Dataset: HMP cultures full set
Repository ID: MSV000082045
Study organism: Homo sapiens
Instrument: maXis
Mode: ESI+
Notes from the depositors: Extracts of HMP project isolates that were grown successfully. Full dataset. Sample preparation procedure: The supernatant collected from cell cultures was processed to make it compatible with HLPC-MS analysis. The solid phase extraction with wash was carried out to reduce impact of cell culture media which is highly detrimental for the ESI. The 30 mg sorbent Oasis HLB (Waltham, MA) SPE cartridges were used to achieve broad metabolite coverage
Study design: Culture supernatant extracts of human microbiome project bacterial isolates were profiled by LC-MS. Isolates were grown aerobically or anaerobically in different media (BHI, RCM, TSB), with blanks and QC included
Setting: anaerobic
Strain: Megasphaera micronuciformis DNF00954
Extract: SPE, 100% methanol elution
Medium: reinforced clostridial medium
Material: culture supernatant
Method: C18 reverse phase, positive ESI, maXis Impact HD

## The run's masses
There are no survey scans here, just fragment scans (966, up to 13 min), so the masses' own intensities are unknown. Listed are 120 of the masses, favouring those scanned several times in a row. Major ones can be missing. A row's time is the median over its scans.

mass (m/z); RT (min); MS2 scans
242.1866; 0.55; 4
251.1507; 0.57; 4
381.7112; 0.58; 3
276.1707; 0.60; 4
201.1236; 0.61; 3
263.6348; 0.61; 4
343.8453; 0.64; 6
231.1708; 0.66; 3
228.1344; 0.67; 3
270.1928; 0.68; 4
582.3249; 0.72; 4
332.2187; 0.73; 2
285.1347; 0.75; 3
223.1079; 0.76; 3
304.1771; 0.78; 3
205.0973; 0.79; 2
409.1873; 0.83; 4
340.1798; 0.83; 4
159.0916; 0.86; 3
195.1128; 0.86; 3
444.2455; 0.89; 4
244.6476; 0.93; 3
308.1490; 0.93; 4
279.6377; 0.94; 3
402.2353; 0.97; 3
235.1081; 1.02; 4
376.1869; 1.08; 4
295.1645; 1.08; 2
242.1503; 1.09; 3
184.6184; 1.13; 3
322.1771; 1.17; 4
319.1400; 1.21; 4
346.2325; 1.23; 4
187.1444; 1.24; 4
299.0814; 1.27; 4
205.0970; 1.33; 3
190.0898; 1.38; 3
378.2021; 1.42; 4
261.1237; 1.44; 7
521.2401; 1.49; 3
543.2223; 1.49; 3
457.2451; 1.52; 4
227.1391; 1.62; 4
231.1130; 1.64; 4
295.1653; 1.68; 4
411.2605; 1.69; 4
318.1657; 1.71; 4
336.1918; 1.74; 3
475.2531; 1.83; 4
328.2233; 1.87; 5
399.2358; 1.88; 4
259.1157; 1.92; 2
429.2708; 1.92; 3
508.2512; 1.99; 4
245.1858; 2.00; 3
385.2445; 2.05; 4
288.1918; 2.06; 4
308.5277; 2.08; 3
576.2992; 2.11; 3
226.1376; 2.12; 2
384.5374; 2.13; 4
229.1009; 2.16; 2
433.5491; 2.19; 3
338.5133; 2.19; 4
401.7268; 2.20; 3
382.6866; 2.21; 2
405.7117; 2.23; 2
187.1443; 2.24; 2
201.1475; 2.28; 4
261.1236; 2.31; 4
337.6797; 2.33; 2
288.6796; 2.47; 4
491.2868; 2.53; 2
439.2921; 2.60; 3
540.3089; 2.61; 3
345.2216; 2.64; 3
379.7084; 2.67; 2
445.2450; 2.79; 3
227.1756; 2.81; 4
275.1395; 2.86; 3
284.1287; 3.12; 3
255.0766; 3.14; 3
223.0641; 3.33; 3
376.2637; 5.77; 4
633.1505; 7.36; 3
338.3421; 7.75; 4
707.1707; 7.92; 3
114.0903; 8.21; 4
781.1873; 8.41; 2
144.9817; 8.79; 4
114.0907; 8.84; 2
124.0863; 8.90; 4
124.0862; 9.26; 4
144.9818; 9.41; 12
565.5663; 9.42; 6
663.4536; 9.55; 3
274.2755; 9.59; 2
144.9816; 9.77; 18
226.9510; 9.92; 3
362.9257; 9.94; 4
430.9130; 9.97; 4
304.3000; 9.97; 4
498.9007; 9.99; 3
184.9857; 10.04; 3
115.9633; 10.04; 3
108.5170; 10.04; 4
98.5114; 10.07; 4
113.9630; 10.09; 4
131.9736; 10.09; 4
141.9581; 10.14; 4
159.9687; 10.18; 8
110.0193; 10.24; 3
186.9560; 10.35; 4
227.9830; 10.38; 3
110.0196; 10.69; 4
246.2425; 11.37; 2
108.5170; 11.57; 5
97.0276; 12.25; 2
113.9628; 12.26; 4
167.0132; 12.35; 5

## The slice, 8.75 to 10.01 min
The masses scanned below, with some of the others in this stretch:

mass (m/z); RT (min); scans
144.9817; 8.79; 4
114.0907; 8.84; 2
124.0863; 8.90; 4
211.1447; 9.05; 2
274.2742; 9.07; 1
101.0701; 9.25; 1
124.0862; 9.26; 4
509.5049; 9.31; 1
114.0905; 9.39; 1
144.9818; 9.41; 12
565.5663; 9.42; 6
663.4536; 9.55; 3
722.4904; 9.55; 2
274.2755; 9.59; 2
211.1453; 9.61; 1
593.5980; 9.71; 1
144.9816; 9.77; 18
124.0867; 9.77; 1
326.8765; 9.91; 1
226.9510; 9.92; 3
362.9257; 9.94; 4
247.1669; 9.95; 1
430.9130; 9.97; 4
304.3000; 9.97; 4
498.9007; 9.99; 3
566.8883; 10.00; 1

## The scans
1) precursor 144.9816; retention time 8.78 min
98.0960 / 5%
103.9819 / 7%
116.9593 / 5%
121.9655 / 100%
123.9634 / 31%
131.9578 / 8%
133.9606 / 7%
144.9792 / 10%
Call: Likely inorganic or metal-containing ion.

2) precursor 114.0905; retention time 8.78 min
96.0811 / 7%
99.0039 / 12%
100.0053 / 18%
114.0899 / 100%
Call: Ion formula C6H12NO+; adduct and structure open. A better scan would help confirm this.

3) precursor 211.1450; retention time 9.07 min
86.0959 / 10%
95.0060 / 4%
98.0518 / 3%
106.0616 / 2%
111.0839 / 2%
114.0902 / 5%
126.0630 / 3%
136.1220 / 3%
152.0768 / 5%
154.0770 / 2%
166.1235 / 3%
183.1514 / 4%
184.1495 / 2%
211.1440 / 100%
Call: Best ion formula, uncertain: C11H19N2O2+.

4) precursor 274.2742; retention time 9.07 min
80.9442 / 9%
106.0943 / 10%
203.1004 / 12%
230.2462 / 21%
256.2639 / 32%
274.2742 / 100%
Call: C16H36NO2+; most likely C16H35NO2 as [M+H]+. No structure assigned.
Annotated peaks:
  230.2462 C14H32NO+ (C2H4O lost)
  256.2639 C16H34NO+ (H2O lost)
  274.2742 C16H36NO2+ (precursor)

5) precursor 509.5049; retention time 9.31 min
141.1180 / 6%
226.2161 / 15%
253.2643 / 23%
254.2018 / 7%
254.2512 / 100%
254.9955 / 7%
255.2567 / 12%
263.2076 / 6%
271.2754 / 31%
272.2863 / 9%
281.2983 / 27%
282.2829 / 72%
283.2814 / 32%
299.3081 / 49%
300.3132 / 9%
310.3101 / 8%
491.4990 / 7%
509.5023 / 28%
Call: Ion formula C32H65N2O2+; adduct and structure open. A better scan would help confirm this. Much of the strong signal is not assigned to this ion.

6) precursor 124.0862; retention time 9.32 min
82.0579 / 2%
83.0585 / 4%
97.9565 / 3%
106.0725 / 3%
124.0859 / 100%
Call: Ion formula C6H10N3+; adduct and structure open. A better scan would help confirm this.

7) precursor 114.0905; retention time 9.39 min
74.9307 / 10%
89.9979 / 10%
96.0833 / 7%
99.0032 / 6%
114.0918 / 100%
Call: Best ion formula, uncertain: C6H12NO+. A better scan would help confirm this.

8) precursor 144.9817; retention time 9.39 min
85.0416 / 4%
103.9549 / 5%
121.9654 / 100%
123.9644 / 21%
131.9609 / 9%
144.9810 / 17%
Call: Likely inorganic or metal-containing ion.

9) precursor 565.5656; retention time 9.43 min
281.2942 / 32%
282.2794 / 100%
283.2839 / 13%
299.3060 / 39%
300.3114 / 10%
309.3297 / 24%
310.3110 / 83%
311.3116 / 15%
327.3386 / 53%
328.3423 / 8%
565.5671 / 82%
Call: Likely N-[2-(hexadecanoylamino)ethyl]octadecanamide, CCCCCCCCCCCCCCCCCC(=O)NCCNC(=O)CCCCCCCCCCCCCCC or a close isomer (C36H72N2O2, [M+H]+).
Annotated peaks:
  281.2942 C18H37N2+
  282.2794 C18H36NO+
  299.3060 C18H39N2O+
  310.3110 C20H40NO+
  327.3386 C20H43N2O+
  565.5671 C36H73N2O2+ (precursor)

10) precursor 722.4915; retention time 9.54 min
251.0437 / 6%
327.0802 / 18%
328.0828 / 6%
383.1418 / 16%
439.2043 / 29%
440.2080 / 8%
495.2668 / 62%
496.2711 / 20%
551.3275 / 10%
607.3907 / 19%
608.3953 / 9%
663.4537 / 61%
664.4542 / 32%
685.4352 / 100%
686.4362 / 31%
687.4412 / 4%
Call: Best ion formula, uncertain: C44H69NO5P+.

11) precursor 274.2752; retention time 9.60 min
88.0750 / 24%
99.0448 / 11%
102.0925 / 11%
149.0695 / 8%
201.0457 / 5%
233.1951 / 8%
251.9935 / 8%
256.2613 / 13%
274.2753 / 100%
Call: Tentatively Lauryldiethanolamine, CCCCCCCCCCCCN(CCO)CCO or a related isomer (C16H35NO2, [M+H]+).

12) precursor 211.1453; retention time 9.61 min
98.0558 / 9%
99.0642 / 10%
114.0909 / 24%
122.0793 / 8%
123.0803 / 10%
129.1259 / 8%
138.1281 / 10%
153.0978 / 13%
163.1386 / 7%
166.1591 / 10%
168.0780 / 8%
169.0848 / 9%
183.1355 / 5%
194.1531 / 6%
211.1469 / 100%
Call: By mass alone: 138.1281 C9H16N+.

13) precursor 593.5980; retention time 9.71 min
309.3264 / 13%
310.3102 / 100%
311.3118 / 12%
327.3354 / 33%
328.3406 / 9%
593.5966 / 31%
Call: Best ion formula, uncertain: C38H77N2O2+. This spectrum alone may not be enough to confirm it.
Annotated peaks:
  309.3264 C20H41N2+
  310.3102 C20H40NO+
  327.3354 C20H43N2O+
  593.5966 C38H77N2O2+ (precursor)
Structure candidates for C38H76N2O2 [M+H]+, most likely first:
  CCCCCCCCCCCCCCCCCC(=O)NCCNC(=O)CCCCCCCCCCCCCCCCC: 0.39
  other: 0.61

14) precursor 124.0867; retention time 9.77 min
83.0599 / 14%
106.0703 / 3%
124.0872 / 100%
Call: Ion formula C6H10N3+; adduct and structure open. A better scan would help confirm this.
Annotated peaks:
  83.0599 C4H7N2+ (C2H3N lost)
  124.0872 C6H10N3+ (precursor)

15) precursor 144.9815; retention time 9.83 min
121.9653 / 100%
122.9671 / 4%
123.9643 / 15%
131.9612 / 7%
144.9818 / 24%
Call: Likely inorganic or metal-containing ion.

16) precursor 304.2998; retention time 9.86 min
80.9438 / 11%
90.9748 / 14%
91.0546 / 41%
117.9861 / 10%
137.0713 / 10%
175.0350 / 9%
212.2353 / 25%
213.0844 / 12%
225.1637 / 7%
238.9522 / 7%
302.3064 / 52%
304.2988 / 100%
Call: Ion formula C21H38N+; adduct and structure open. A better scan would help confirm this.

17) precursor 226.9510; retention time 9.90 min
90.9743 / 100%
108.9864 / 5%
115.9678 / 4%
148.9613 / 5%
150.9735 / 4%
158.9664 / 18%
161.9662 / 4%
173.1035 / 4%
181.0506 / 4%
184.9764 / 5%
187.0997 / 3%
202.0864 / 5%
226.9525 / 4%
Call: Likely salt cluster ion.

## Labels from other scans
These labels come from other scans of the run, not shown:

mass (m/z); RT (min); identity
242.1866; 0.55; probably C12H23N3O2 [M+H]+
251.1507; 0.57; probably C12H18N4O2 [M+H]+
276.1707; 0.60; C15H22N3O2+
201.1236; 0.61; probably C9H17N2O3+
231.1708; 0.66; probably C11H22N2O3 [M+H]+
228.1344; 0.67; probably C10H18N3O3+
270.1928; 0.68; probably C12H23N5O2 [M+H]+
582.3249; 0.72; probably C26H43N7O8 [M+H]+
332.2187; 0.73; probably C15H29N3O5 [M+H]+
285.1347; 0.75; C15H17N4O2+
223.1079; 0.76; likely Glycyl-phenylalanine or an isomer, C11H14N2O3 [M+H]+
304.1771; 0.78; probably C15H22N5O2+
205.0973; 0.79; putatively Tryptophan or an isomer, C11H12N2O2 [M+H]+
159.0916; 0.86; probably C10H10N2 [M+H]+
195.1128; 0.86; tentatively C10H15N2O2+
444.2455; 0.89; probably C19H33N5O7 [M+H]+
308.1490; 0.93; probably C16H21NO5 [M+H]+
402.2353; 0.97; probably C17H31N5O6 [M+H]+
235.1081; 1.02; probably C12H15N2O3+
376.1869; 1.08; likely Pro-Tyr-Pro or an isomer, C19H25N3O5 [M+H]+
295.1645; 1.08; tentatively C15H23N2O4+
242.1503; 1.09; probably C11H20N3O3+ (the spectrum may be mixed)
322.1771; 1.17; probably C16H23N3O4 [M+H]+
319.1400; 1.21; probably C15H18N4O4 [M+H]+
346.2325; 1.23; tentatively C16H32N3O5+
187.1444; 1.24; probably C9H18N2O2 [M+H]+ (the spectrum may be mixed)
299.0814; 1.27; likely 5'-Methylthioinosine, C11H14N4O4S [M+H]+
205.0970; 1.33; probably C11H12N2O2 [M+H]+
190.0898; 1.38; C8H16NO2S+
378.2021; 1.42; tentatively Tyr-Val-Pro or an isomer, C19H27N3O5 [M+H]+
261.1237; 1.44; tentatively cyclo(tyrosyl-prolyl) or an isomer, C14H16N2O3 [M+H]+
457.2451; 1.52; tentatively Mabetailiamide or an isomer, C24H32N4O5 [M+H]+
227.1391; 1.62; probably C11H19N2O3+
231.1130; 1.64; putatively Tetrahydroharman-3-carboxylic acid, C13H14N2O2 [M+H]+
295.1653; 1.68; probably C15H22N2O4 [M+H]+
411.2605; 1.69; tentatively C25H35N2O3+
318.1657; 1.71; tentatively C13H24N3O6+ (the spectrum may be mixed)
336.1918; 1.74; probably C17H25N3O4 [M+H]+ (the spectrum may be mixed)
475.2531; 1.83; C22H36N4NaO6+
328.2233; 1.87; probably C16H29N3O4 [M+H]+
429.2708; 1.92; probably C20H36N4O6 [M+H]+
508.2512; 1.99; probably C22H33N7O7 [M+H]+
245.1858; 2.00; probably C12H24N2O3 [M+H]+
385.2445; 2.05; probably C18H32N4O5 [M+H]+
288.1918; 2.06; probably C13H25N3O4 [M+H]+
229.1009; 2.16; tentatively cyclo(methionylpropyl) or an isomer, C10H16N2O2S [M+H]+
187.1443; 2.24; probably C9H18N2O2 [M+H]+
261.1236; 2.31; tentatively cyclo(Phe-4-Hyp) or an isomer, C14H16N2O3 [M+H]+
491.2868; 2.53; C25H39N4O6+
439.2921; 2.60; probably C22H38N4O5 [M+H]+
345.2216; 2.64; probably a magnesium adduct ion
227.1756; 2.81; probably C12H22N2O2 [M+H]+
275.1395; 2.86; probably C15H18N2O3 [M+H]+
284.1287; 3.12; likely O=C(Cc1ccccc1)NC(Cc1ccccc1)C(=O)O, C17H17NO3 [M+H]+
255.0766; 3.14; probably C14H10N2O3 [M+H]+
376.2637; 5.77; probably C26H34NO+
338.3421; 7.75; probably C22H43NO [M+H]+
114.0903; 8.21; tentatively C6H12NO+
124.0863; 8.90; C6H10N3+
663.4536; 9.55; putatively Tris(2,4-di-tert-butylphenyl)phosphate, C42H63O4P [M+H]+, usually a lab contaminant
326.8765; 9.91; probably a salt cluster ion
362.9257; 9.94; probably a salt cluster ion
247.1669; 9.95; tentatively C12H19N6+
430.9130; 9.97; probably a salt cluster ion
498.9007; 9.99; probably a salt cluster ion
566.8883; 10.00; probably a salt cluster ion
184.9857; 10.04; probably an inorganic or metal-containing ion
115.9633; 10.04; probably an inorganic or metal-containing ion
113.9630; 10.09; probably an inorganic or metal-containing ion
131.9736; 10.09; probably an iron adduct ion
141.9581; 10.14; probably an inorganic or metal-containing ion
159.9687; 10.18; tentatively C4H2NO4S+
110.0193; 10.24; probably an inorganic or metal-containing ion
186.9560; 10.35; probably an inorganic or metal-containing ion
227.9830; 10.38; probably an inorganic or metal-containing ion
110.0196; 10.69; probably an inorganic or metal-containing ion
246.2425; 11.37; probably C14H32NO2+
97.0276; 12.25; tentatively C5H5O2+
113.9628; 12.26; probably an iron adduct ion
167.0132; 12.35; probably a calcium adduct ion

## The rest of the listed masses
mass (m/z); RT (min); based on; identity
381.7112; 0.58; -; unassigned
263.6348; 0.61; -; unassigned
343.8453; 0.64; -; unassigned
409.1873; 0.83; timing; probably [2M+H]+ of the molecule that gives 205.0973 (putatively Tryptophan or an isomer)
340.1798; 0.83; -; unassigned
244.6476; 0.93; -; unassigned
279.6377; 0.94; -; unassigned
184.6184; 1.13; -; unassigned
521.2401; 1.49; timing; probably [2M+H]+ of the molecule that gives 261.1237 (tentatively cyclo(tyrosyl-prolyl) or an isomer)
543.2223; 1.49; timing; probably [2M+Na]+ of the molecule that gives 261.1237 (tentatively cyclo(tyrosyl-prolyl) or an isomer)
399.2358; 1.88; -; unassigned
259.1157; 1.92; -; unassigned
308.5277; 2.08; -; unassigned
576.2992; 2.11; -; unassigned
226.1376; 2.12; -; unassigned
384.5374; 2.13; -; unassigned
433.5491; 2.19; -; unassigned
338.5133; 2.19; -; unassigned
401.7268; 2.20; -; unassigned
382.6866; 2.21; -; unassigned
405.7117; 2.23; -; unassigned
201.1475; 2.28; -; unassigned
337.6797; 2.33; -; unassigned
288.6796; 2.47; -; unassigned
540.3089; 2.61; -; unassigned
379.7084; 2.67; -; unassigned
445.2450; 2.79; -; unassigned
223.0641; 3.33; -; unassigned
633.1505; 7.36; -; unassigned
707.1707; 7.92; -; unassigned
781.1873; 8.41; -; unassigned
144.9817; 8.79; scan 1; probably an inorganic or metal-containing ion
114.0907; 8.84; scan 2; probably C6H12NO+
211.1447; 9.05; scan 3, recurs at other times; tentatively C11H19N2O2+ (perhaps background, or a peak's tail)
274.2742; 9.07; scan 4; probably C16H35NO2 [M+H]+
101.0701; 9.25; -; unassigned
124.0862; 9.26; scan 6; probably C6H10N3+
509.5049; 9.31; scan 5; probably C32H65N2O2+ (the spectrum may be mixed)
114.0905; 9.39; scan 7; tentatively C6H12NO+
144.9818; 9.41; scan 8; probably an inorganic or metal-containing ion
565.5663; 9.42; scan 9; likely N-[2-(hexadecanoylamino)ethyl]octadecanamide or an isomer, C36H72N2O2 [M+H]+, usually a lab contaminant
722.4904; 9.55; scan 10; tentatively C44H69NO5P+
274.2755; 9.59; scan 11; tentatively Lauryldiethanolamine or an isomer, C16H35NO2 [M+H]+, usually a lab contaminant
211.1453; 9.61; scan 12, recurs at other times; unassigned (perhaps background, or a peak's tail)
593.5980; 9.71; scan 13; tentatively C38H77N2O2+
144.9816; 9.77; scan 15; probably an inorganic or metal-containing ion
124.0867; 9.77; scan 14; probably C6H10N3+
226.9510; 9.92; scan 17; probably a salt cluster ion
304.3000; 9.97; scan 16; probably C21H38N+
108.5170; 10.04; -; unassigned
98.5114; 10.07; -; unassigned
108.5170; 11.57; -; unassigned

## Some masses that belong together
- At 0.79 min, 2 masses probably come from one molecule, putatively Tryptophan or an isomer (C11H12N2O2): 205.0973 [M+H]+ and 409.1873 [2M+H]+.
- At 1.44 min, 3 masses probably come from one molecule, tentatively cyclo(tyrosyl-prolyl) or an isomer (C14H16N2O3): 261.1237 [M+H]+, 521.2401 [2M+H]+ and 543.2223 [2M+Na]+.